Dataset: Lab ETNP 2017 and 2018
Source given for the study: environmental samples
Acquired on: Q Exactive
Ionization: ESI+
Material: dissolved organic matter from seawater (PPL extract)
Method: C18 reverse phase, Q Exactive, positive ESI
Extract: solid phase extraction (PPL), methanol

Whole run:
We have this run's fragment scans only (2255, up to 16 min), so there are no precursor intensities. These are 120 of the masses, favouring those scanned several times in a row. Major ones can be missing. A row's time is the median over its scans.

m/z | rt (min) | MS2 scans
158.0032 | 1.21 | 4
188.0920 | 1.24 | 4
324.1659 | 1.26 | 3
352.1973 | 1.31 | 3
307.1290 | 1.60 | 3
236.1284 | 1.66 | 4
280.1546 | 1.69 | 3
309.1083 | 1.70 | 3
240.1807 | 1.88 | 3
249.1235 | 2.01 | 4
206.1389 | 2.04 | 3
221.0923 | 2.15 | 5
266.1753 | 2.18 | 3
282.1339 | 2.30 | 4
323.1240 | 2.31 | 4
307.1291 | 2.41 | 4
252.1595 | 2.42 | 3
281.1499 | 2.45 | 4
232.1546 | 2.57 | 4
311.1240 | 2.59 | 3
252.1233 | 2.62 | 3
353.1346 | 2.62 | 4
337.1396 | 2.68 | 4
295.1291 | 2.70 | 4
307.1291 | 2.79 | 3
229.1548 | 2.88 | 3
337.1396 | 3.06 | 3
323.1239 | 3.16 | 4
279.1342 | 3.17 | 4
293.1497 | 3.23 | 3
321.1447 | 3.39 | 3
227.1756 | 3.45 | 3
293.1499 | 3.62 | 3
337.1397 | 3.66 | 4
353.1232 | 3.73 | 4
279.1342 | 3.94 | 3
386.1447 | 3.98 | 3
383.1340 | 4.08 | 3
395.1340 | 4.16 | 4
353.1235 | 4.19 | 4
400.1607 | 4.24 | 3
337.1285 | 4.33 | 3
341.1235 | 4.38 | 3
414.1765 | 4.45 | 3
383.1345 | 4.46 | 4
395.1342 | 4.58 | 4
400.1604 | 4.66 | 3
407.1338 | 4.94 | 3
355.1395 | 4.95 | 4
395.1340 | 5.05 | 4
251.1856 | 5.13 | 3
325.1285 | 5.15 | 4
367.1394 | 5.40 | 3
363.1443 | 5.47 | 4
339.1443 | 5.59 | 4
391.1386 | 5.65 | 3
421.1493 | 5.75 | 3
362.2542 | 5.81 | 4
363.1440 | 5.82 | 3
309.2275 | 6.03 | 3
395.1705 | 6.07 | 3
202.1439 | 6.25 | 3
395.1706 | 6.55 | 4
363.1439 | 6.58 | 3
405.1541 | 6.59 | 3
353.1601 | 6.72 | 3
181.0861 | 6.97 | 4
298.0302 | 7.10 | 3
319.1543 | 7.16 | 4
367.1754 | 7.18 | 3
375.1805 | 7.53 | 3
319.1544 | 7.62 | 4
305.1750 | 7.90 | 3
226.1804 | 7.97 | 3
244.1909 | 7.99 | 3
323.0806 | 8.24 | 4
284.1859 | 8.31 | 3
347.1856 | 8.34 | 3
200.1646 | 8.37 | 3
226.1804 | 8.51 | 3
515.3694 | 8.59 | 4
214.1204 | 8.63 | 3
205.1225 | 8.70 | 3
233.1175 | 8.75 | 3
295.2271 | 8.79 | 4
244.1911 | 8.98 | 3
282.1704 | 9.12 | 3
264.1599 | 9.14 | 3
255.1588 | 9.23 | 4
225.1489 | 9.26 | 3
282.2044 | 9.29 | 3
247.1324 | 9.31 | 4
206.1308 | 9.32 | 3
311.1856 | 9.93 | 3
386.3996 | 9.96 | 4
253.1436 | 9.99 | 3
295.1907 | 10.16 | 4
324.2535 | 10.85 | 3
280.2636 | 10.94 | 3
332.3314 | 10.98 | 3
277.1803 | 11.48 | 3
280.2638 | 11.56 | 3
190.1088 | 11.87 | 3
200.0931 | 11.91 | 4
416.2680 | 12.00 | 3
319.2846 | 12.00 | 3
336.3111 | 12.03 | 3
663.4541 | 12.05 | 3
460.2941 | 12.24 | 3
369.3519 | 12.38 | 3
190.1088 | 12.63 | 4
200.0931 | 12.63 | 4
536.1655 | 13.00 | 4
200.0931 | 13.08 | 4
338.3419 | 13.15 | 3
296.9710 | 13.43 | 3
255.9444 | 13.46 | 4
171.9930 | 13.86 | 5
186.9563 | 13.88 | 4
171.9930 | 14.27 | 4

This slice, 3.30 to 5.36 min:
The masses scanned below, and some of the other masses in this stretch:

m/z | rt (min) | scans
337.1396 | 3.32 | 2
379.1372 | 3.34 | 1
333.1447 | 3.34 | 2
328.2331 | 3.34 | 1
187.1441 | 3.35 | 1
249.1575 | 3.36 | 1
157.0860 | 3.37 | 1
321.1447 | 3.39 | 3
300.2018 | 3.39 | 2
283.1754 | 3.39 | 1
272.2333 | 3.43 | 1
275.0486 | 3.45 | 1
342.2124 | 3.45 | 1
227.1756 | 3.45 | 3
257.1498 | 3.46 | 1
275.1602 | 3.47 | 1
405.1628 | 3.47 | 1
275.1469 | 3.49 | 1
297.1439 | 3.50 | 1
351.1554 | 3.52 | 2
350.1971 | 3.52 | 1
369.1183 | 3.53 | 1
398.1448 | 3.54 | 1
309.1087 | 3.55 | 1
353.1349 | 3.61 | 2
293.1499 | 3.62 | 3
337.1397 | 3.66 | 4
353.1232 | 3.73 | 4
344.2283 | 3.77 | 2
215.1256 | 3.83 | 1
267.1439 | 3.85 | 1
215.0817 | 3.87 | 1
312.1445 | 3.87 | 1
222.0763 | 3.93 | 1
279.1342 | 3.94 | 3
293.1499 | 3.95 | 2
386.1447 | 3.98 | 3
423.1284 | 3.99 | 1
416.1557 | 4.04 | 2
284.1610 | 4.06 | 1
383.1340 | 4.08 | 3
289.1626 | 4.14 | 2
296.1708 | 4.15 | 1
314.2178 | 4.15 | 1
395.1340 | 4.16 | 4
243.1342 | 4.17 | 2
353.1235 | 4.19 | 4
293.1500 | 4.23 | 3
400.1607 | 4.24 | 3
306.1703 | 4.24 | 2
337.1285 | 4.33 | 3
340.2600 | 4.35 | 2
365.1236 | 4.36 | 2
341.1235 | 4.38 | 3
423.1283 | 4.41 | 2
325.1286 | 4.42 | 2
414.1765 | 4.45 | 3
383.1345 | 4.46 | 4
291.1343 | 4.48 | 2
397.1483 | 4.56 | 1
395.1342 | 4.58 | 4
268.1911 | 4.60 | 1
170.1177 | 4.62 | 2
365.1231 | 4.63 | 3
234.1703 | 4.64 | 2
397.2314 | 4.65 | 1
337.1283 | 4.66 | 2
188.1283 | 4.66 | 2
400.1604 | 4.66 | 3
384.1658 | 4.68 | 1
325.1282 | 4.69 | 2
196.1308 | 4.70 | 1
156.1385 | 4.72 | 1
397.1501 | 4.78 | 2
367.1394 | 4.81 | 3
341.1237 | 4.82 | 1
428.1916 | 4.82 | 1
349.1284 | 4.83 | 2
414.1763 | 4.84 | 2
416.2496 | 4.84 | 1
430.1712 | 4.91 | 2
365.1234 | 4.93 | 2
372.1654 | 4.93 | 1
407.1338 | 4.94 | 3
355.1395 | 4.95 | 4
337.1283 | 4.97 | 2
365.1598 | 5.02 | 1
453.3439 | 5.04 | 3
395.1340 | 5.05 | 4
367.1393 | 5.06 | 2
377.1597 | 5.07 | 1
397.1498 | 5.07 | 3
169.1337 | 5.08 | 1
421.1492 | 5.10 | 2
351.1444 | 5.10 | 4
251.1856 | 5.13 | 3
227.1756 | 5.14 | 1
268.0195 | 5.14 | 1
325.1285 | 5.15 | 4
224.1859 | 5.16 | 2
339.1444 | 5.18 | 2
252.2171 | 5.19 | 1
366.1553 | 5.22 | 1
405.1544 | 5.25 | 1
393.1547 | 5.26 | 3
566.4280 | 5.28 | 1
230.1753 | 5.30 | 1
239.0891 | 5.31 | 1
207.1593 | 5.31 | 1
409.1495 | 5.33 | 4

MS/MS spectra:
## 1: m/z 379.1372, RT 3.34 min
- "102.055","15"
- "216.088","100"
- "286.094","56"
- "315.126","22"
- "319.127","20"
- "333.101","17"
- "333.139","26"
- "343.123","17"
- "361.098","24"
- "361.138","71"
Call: Low-mass fragments fit 102.055 C4H8NO2+.

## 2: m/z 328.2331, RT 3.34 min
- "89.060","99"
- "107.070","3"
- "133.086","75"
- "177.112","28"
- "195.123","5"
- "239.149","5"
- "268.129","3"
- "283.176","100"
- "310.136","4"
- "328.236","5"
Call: Tentatively CCOCCOCCOCCOCCOCCOCCO (C14H30O7, [M+NH4]+). Estimated probability 0.63. Likely class: Organooxygen compounds.
Fragment ions:
  89.060 C4H9O2+
  133.086 C6H13O3+
  177.112 C8H17O4+
  195.123 C8H19O5+
  239.149 C10H23O6+
  283.176 C12H27O7+
  328.236 C14H34NO7+ (precursor)
Ranked candidates for C14H30O7 [M+NH4]+:
  CCOCCOCCOCCOCCOCCOCCO 0.63
  other 0.37

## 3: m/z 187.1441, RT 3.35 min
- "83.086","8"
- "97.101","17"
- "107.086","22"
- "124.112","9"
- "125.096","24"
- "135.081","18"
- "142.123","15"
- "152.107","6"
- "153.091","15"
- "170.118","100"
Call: The ion is C9H19N2O2+. Estimated probability 1.00.
Fragment ions:
  83.086 C6H11+
  97.101 C7H13+
  107.086 C8H11+
  124.112 C8H14N+
  125.096 C8H13O+
  142.123 C8H16NO+
  152.107 C9H14NO+
  170.118 C9H16NO2+
Ranked candidates for C9H18N2O2 [M+H]+:
  nonanediamide, NC(=O)CCCCCCCC(N)=O 0.37
  other 0.63

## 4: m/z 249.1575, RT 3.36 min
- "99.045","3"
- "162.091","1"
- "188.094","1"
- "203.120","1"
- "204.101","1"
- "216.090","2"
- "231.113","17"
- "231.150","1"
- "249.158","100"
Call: The ion is C12H22N2NaO2+. This ion alone may not settle the call.

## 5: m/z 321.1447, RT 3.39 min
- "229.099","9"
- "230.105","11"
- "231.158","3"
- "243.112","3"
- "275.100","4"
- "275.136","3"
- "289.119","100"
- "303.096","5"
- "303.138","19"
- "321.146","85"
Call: The ion is C16H21N2O5+. A better scan would help confirm this. Estimated probability 0.95.
Fragment ions:
  230.105 C13H14N2O2+•
  289.119 C15H17N2O4+
  321.146 C16H21N2O5+ (precursor)

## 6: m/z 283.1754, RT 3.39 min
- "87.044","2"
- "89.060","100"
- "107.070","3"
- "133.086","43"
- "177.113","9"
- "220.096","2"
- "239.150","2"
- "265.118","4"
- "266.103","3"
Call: [M+H]+ of Hexaethylene glycol (C12H26O7); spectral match. OCCOCCOCCOCCOCCOCCO.
Fragment ions:
  87.044 C4H7O2+
  89.060 C4H9O2+ from *CCOCCO
  133.086 C6H13O3+ from *CCOCCOCCO
  177.113 C8H17O4+ from *CCOCCOCCOCCO
  239.150 C10H23O6+

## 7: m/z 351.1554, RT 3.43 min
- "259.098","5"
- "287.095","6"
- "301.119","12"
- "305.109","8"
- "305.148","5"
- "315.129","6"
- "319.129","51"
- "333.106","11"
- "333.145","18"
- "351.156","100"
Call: Ion formula probably C17H23N2O6+. Estimated probability 0.85.
Fragment ions:
  301.119 C16H17N2O4+
  319.129 C16H19N2O5+
  333.145 C17H21N2O5+
  351.156 C17H23N2O6+ (precursor)

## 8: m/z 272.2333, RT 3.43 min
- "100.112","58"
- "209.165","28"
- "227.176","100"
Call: Candidate ion formulas, none certain: C14H30N3O2+, score 0.82. Top candidate: [M+H]+ of C14H29N3O2. Assuming C14H30N3O2+: peaks explained: 227.176 C12H23N2O2+, 209.165 C12H21N2O+, 100.112 C6H14N+. Losses from the precursor: C2H7N to 227.176.

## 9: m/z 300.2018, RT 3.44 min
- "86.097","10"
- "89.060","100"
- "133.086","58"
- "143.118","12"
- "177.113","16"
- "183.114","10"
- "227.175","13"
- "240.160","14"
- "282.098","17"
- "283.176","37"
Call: Appears at about the same time as scan 6, and together they fit one molecule, C12H26O7, as [M+H]+ there and [M+NH4]+ here. The ion is then C12H30NO7+.
Fragment ions:
  89.060 C4H9O2+
  133.086 C6H13O3+
  283.176 C12H27O7+

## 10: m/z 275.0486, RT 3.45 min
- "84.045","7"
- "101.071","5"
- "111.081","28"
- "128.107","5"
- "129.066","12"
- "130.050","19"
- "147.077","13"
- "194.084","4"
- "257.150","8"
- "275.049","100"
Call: The ion is C13H11N2O3S+.

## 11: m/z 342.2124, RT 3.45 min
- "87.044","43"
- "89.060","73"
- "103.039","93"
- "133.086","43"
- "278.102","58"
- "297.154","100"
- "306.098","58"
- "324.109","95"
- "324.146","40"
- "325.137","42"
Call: The ion is C14H32NO8+.

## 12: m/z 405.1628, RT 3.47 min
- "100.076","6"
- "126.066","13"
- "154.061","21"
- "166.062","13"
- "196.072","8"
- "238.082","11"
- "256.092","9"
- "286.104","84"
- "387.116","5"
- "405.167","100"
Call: Low-mass fragments fit 154.061 C6H8N3O2+, 126.066 C5H8N3O+, 100.076 C5H10NO+.

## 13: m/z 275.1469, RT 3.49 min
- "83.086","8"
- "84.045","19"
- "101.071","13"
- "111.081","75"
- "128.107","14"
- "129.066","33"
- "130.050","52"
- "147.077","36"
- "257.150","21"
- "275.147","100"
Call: The ion is C11H24NaO6+. This ion alone may not settle the call.

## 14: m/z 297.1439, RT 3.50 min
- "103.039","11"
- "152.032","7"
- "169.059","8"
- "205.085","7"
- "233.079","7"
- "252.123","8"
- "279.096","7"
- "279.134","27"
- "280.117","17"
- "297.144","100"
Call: Losses from the precursor: NH3 to 280.117, H2O to 279.134, CH3NO to 252.123. Low-mass fragments fit 103.039 C4H7O3+.

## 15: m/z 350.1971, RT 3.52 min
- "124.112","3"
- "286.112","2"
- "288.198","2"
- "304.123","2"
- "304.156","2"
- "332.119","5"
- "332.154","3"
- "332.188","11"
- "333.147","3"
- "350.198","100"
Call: Losses from the precursor: H2O to 332.188, C2H6O to 304.156. Low-mass fragments fit 124.112 C8H14N+.

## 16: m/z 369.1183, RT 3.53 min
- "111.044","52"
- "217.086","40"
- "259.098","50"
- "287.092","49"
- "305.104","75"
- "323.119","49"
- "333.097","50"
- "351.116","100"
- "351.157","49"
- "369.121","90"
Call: Losses from the precursor: 2 H2O to 333.097. Low-mass fragments fit 111.044 C6H7O2+.

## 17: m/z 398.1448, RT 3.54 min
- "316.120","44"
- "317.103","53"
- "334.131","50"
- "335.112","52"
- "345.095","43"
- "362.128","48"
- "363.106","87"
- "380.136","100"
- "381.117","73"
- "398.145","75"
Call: The ion is C18H24NO9+.

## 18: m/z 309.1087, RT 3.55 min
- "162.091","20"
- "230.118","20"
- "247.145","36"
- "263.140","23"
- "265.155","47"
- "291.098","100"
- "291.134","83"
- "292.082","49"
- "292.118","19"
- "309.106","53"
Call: Ion formula probably C14H17N2O6+.

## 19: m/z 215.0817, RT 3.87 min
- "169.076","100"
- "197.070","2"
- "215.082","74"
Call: C12H11N2O2+; most likely C12H10N2O2 as [M+H]+. No structure assigned. Estimated probability 0.89.
Fragment ions:
  169.076 C11H9N2+
  215.082 C12H11N2O2+ (precursor)
Ranked candidates for C12H10N2O2 [M+H]+:
  4,9-dihydro-3H-pyrido[3,4-b]indole-3-carboxylic acid, O=C(O)C1Cc2c([nH]c3ccccc23)C=N1 0.38
  2,3-dihydro-1H-perimidine-2-carboxylic acid, O=C(O)C1Nc2cccc3cccc(c23)N1 0.04
  other 0.58

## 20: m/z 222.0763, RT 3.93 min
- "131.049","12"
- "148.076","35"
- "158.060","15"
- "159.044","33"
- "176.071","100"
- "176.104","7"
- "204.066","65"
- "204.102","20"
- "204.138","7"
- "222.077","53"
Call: The ion is C11H12NO4+. Estimated probability 1.00.
Fragment ions:
  131.049 C9H7O+
  148.076 C9H10NO+
  158.060 C10H8NO+
  159.044 C10H7O2+
  176.071 C10H10NO2+
  204.066 C11H10NO3+
  222.077 C11H12NO4+ (precursor)

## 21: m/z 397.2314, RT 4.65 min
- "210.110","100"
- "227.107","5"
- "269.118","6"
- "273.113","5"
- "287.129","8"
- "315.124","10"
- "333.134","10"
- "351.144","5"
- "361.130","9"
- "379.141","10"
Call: Ion formula probably C18H34N2NaO6+. Estimated probability 0.60.
Fragment ions:
  210.110 C9H17NNaO3+
  227.107 C15H15O2+

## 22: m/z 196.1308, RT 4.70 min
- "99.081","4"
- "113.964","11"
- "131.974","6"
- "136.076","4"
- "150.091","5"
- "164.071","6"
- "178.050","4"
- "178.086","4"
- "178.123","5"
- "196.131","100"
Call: The ion is C9H19NNaO2+. This ion alone may not settle the call.

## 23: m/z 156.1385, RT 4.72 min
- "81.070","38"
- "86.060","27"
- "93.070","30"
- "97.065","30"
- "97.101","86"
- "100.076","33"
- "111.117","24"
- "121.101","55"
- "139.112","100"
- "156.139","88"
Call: The ion is C9H18NO+. Estimated probability 1.00.
Fragment ions:
  81.070 C6H9+
  86.060 C4H8NO+
  93.070 C7H9+
  97.065 C6H9O+
  97.101 C7H13+
  100.076 C5H10NO+
  111.117 C8H15+
  121.101 C9H13+
  139.112 C9H15O+
  156.139 C9H18NO+ (precursor)

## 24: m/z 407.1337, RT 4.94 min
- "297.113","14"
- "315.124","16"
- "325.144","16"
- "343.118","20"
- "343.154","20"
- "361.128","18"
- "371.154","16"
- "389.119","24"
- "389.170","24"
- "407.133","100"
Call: Ion formula probably C20H23O9+. May be an in-source fragment. Estimated probability 0.78.
Fragment ions:
  297.113 C18H17O4+
  315.124 C18H19O5+
  343.118 C19H19O6+
  361.128 C19H21O7+
  407.133 C20H23O9+ (precursor)

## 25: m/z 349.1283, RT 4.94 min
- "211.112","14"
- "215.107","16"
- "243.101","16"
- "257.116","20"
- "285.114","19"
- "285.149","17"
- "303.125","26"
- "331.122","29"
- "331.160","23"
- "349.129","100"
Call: C18H21O7+; most likely C18H20O7 as [M+H]+. No structure assigned. Estimated probability 0.80.
Fragment ions:
  211.112 C15H15O+
  215.107 C14H15O2+
  243.101 C15H15O3+
  349.129 C18H21O7+ (precursor)

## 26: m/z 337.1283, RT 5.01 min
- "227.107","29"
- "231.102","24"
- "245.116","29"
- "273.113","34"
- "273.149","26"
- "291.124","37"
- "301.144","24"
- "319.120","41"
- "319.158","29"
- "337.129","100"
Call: Ion formula probably C17H21O7+. Estimated probability 0.67.
Fragment ions:
  227.107 C15H15O2+
  231.102 C14H15O3+
  273.113 C16H17O4+
  337.129 C17H21O7+ (precursor)

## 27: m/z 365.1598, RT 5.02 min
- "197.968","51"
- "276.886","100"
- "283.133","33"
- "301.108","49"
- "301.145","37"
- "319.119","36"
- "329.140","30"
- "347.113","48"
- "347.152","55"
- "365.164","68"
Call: C19H25O7+; most likely C19H24O7 as [M+H]+. No structure assigned. Estimated probability 0.96.
Fragment ions:
  283.133 C18H19O3+
  301.108 C17H17O5+
  319.119 C17H19O6+

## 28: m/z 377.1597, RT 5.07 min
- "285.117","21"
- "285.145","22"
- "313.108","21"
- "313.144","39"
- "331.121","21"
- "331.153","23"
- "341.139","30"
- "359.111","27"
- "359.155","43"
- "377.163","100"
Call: Losses from the precursor: 2 H2O to 341.139, CH2O2 + H2O to 313.144.

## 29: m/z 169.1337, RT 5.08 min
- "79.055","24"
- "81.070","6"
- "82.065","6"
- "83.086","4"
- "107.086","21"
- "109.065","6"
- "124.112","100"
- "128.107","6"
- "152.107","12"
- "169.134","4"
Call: The ion is C9H17N2O+. Estimated probability 1.00.
Fragment ions:
  79.055 C6H7+
  81.070 C6H9+
  82.065 C5H8N+
  107.086 C8H11+
  109.065 C7H9O+
  124.112 C8H14N+
  128.107 C7H14NO+
  152.107 C9H14NO+
  169.134 C9H17N2O+ (precursor)

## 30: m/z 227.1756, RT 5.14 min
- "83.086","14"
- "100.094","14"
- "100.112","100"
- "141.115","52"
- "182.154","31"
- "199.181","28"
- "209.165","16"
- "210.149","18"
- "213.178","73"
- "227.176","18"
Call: Tentatively 1,8-diazacyclotetradecane-2,7-dione, O=C1CCCCC(=O)NCCCCCCN1 (C12H22N2O2, [M+H]+). Estimated probability 0.56.
Fragment ions:
  83.086 C6H11+
  100.112 C6H14N+
  182.154 C11H20NO+
  199.181 C11H23N2O+
  209.165 C12H21N2O+
  210.149 C12H20NO2+
  227.176 C12H23N2O2+ (precursor)
Ranked candidates for C12H22N2O2 [M+H]+:
  1,8-diazacyclotetradecane-2,7-dione, O=C1CCCCC(=O)NCCCCCCN1 0.56
  other 0.44

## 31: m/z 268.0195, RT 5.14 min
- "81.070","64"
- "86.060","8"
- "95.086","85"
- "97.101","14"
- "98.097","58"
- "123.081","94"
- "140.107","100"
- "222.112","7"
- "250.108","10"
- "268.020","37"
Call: Unknown.

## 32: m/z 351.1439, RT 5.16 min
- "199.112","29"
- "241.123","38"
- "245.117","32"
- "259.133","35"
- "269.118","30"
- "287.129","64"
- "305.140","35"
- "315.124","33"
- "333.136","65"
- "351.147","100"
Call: Losses from the precursor: 2 H2O to 315.124, CH2O2 + H2O to 287.129.

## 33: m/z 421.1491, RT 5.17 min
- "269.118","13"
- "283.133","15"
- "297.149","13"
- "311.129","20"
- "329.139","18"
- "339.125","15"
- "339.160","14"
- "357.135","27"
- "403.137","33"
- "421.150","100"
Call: No confident match or formula.

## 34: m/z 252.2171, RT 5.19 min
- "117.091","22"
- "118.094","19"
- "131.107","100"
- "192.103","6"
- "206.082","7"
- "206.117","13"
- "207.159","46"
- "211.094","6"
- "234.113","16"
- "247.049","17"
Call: C12H30NO4+; most likely C12H26O4 as [M+NH4]+. No structure assigned. Estimated probability 0.87.
Fragment ions:
  117.091 C6H13O2+
  131.107 C7H15O2+
  207.159 C10H23O4+

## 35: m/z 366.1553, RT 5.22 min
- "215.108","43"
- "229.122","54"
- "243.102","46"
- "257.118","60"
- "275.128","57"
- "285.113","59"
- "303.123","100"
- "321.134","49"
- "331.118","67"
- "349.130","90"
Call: C18H24NO7+; most likely C18H20O7 as [M+NH4]+. No structure assigned. Estimated probability 0.98.
Fragment ions:
  215.108 C14H15O2+
  229.122 C15H17O2+
  243.102 C15H15O3+
  257.118 C16H17O3+
  275.128 C16H19O4+
  285.113 C17H17O4+
  303.123 C17H19O5+
  321.134 C17H21O6+
  331.118 C18H19O6+
  349.130 C18H21O7+

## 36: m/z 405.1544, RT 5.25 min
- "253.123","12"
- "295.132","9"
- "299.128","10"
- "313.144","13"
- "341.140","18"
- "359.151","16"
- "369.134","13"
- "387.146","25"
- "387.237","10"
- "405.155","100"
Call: Ion formula probably C21H25O8+. This ion alone may not settle the call. Estimated probability 0.89.
Fragment ions:
  253.123 C17H17O2+
  295.132 C19H19O3+
  299.128 C18H19O4+
  313.144 C19H21O4+
  369.134 C21H21O6+
  405.155 C21H25O8+ (precursor)

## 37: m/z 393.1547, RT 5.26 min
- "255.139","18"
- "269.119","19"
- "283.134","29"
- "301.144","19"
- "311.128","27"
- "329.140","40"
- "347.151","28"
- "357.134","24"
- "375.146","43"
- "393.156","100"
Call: C20H25O8+; most likely C20H24O8 as [M+H]+. No structure assigned. Estimated probability 0.92.
Fragment ions:
  255.139 C17H19O2+
  269.119 C17H17O3+
  283.134 C18H19O3+
  301.144 C18H21O4+
  311.128 C19H19O4+
  329.140 C19H21O5+
  357.134 C20H21O6+
  393.156 C20H25O8+ (precursor)

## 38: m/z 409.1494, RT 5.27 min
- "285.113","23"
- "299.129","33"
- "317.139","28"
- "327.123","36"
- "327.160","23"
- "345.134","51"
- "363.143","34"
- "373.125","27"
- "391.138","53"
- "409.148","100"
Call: Tentatively Eurycomanone, C=C1C(O)C2(O)OCC34C(CC5C(C)=CC(=O)C(O)C5(C)C23)OC(=O)C(O)C14O or a related isomer (C20H24O9, [M+H]+). Estimated probability 0.56.
Fragment ions:
  285.113 C17H17O4+
  299.129 C18H19O4+
  317.139 C18H21O5+
  327.123 C19H19O5+
  345.134 C19H21O6+
  391.138 C20H23O8+
  409.148 C20H25O9+ (precursor)
Ranked candidates for C20H24O9 [M+H]+:
  Eurycomanone, C=C1C(O)C2(O)OCC34C(CC5C(C)=CC(=O)C(O)C5(C)C23)OC(=O)C(O)C14O 0.16
  CC1C(=O)OC2C(O)C34C5CC(C(C)(C)C)C36CC(=O)OC6OC4(C(=O)O5)C12O 0.07
  CC1=CC(=O)C(O)C2(C)C1CC1OC(=O)C(O)C3(O)C(C)C4(O)C(=O)OCC13C42 0.04
  other 0.73

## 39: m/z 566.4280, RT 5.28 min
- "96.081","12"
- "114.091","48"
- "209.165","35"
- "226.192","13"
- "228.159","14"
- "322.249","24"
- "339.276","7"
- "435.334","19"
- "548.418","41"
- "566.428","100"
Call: Tentatively O=C1CCCCCNC(=O)CCCCCNC(=O)CCCCCNC(=O)CCCCCNC(=O)CCCCCN1 (C30H55N5O5, [M+H]+). Estimated probability 0.58.
Fragment ions:
  96.081 C6H10N+
  114.091 C6H12NO+
  209.165 C12H21N2O+
  226.192 C12H24N3O+
  228.159 C12H22NO3+
  322.249 C18H32N3O2+
  339.276 C18H35N4O2+
  435.334 C24H43N4O3+
  548.418 C30H54N5O4+
  566.428 C30H56N5O5+ (precursor)
Ranked candidates for C30H55N5O5 [M+H]+:
  O=C1CCCCCNC(=O)CCCCCNC(=O)CCCCCNC(=O)CCCCCNC(=O)CCCCCN1 0.58
  other 0.42

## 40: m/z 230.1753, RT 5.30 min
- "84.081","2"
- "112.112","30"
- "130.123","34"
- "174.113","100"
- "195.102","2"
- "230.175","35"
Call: Likely Icaridin, CCC(C)OC(=O)N1CCCCC1CCO (C12H23NO3, [M+H]+). Estimated probability 0.81. Likely class: Piperidines.
Fragment ions:
  112.112 C7H14N+
  130.123 C7H16NO+ from *N1CCCCC1CCO
  174.113 C8H16NO3+ from *OC(=O)N1CCCCC1CCO
  230.175 C12H24NO3+ (precursor)
Ranked candidates for C12H23NO3 [M+H]+:
  Icaridin, CCC(C)OC(=O)N1CCCCC1CCO 0.81
  other 0.19

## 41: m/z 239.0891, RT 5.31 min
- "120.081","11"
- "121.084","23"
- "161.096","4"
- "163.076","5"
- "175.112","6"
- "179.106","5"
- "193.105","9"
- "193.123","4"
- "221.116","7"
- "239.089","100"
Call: Low-mass fragments fit 120.081 C8H10N+.

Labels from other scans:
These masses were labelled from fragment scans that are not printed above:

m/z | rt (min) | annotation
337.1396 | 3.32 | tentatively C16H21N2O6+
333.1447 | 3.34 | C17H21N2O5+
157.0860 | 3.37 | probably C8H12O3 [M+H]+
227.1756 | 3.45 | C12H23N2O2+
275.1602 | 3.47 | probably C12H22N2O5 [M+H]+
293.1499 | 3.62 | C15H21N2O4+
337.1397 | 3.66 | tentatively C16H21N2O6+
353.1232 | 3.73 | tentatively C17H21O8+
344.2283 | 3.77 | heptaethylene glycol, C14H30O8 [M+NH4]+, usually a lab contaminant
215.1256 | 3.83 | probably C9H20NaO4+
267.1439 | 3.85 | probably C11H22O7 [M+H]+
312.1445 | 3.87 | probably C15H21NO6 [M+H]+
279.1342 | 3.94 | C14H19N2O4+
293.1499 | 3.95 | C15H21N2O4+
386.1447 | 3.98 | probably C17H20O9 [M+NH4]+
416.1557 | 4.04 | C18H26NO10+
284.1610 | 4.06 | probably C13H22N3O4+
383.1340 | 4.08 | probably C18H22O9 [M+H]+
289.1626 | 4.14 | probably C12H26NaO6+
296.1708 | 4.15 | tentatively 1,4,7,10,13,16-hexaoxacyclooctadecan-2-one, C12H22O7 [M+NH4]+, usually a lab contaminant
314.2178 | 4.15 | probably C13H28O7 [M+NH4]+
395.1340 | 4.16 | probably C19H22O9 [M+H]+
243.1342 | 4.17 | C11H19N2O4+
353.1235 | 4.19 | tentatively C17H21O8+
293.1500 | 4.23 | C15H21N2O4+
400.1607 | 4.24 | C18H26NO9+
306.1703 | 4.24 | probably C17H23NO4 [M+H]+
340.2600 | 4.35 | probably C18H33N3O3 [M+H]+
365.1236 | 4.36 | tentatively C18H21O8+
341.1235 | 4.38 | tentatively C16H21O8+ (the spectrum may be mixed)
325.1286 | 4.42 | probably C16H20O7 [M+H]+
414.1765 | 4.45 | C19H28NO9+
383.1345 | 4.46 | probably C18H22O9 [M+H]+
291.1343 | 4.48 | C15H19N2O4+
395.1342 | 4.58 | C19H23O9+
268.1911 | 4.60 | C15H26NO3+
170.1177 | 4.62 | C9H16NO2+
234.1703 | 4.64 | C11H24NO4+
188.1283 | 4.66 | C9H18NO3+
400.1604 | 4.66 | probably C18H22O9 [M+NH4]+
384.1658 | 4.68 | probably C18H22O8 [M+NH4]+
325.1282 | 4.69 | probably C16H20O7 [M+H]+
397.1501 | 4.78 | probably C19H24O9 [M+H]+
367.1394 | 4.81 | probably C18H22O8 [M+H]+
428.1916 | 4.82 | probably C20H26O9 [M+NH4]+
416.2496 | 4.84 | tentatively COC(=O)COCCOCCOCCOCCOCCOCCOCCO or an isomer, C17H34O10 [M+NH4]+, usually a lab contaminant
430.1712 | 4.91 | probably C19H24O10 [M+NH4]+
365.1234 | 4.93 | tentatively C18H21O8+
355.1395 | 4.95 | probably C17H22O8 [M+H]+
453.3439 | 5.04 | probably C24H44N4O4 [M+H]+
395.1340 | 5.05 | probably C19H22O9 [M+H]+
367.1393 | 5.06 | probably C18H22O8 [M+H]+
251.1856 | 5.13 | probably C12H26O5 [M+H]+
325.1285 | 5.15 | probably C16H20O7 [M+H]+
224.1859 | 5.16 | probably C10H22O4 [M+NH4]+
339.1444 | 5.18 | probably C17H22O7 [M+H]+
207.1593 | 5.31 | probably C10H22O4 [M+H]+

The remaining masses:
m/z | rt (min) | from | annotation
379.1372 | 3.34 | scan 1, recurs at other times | not assigned (perhaps background, or a peak's tail)
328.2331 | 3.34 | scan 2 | tentatively CCOCCOCCOCCOCCOCCOCCO, C14H30O7 [M+NH4]+, usually a lab contaminant
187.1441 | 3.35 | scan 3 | C9H19N2O2+
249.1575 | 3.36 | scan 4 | probably C12H22N2NaO2+
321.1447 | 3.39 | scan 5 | probably C16H21N2O5+
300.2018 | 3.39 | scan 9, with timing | probably [M+NH4]+ of the molecule that gives 283.1754 (putatively Hexaethylene glycol), usually a lab contaminant
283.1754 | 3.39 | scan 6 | putatively Hexaethylene glycol, C12H26O7 [M+H]+, usually a lab contaminant
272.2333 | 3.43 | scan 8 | not assigned
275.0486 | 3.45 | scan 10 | probably C13H11N2O3S+
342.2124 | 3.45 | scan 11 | probably C14H32NO8+
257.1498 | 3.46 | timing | probably [M+H-H2O]+ of the molecule that gives 275.1602 (C12H22N2O5)
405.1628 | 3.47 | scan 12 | not assigned
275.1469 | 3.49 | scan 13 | probably C11H24NaO6+
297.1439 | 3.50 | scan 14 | not assigned
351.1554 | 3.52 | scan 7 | tentatively C17H23N2O6+
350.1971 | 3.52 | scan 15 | not assigned
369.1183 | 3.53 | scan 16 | not assigned
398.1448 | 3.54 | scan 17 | probably C18H24NO9+
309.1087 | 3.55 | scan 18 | tentatively C14H17N2O6+
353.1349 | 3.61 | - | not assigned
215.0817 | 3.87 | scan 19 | probably C12H10N2O2 [M+H]+
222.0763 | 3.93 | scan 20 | C11H12NO4+
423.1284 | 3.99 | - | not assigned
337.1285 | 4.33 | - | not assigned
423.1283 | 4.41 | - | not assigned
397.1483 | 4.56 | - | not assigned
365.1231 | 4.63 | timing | probably [M+H-H2O]+ of the molecule that gives 400.1604 (C18H22O9)
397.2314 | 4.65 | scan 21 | tentatively C18H34N2NaO6+
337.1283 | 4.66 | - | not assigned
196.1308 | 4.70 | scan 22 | probably C9H19NNaO2+
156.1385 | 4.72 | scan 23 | C9H18NO+
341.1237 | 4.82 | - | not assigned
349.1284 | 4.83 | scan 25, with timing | probably [M+H-H2O]+ of the molecule that gives 367.1394 (C18H22O8)
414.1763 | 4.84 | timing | probably [M+NH4]+ of the molecule that gives 397.1501 (C19H24O9)
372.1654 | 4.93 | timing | probably [M+NH4]+ of the molecule that gives 355.1395 (C17H22O8)
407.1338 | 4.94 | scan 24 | tentatively C20H23O9+
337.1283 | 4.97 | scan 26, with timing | probably [M+H-H2O]+ of the molecule that gives 355.1395 (C17H22O8)
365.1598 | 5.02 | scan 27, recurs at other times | probably C19H24O7 [M+H]+ (perhaps background, or a peak's tail)
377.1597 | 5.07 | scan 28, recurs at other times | not assigned (perhaps background, or a peak's tail)
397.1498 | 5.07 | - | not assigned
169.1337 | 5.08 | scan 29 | C9H17N2O+
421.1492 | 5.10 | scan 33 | not assigned
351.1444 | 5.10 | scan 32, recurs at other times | not assigned (perhaps background, or a peak's tail)
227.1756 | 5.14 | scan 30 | tentatively 1,8-diazacyclotetradecane-2,7-dione, C12H22N2O2 [M+H]+, usually a lab contaminant
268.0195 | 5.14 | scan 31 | not assigned
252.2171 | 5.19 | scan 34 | probably C12H26O4 [M+NH4]+
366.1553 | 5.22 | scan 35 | probably C18H20O7 [M+NH4]+
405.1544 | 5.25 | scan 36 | tentatively C21H25O8+
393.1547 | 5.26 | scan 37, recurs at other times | probably C20H24O8 [M+H]+ (perhaps background, or a peak's tail)
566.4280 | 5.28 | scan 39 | tentatively O=C1CCCCCNC(=O)CCCCCNC(=O)CCCCCNC(=O)CCCCCNC(=O)CCCCCN1, C30H55N5O5 [M+H]+, usually a lab contaminant
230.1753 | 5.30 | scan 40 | likely Icaridin, C12H23NO3 [M+H]+
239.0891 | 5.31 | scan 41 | not assigned
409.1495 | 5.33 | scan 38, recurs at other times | tentatively Eurycomanone or an isomer, C20H24O9 [M+H]+ (perhaps background, or a peak's tail)

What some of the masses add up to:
- At 3.39 min, 2 masses probably come from one molecule, putatively Hexaethylene glycol (C12H26O7), usually a lab contaminant: 283.1754 [M+H]+ and 300.2018 [M+NH4]+.
- At 3.47 min, 2 masses probably come from one molecule, C12H22N2O5: 275.1602 [M+H]+ and 257.1498 [M+H-H2O]+.
- At 4.66 min, 2 masses probably come from one molecule, C18H22O9: 400.1604 [M+NH4]+ and 365.1231 [M+H-H2O]+.
- At 4.78 min, 2 masses probably come from one molecule, C19H24O9: 397.1501 [M+H]+ and 414.1763 [M+NH4]+.
- At 4.81 min, 2 masses probably come from one molecule, C18H22O8: 367.1394 [M+H]+ and 349.1284 [M+H-H2O]+.
- At 4.95 min, 3 masses probably come from one molecule, C17H22O8: 355.1395 [M+H]+, 372.1654 [M+NH4]+ and 337.1283 [M+H-H2O]+.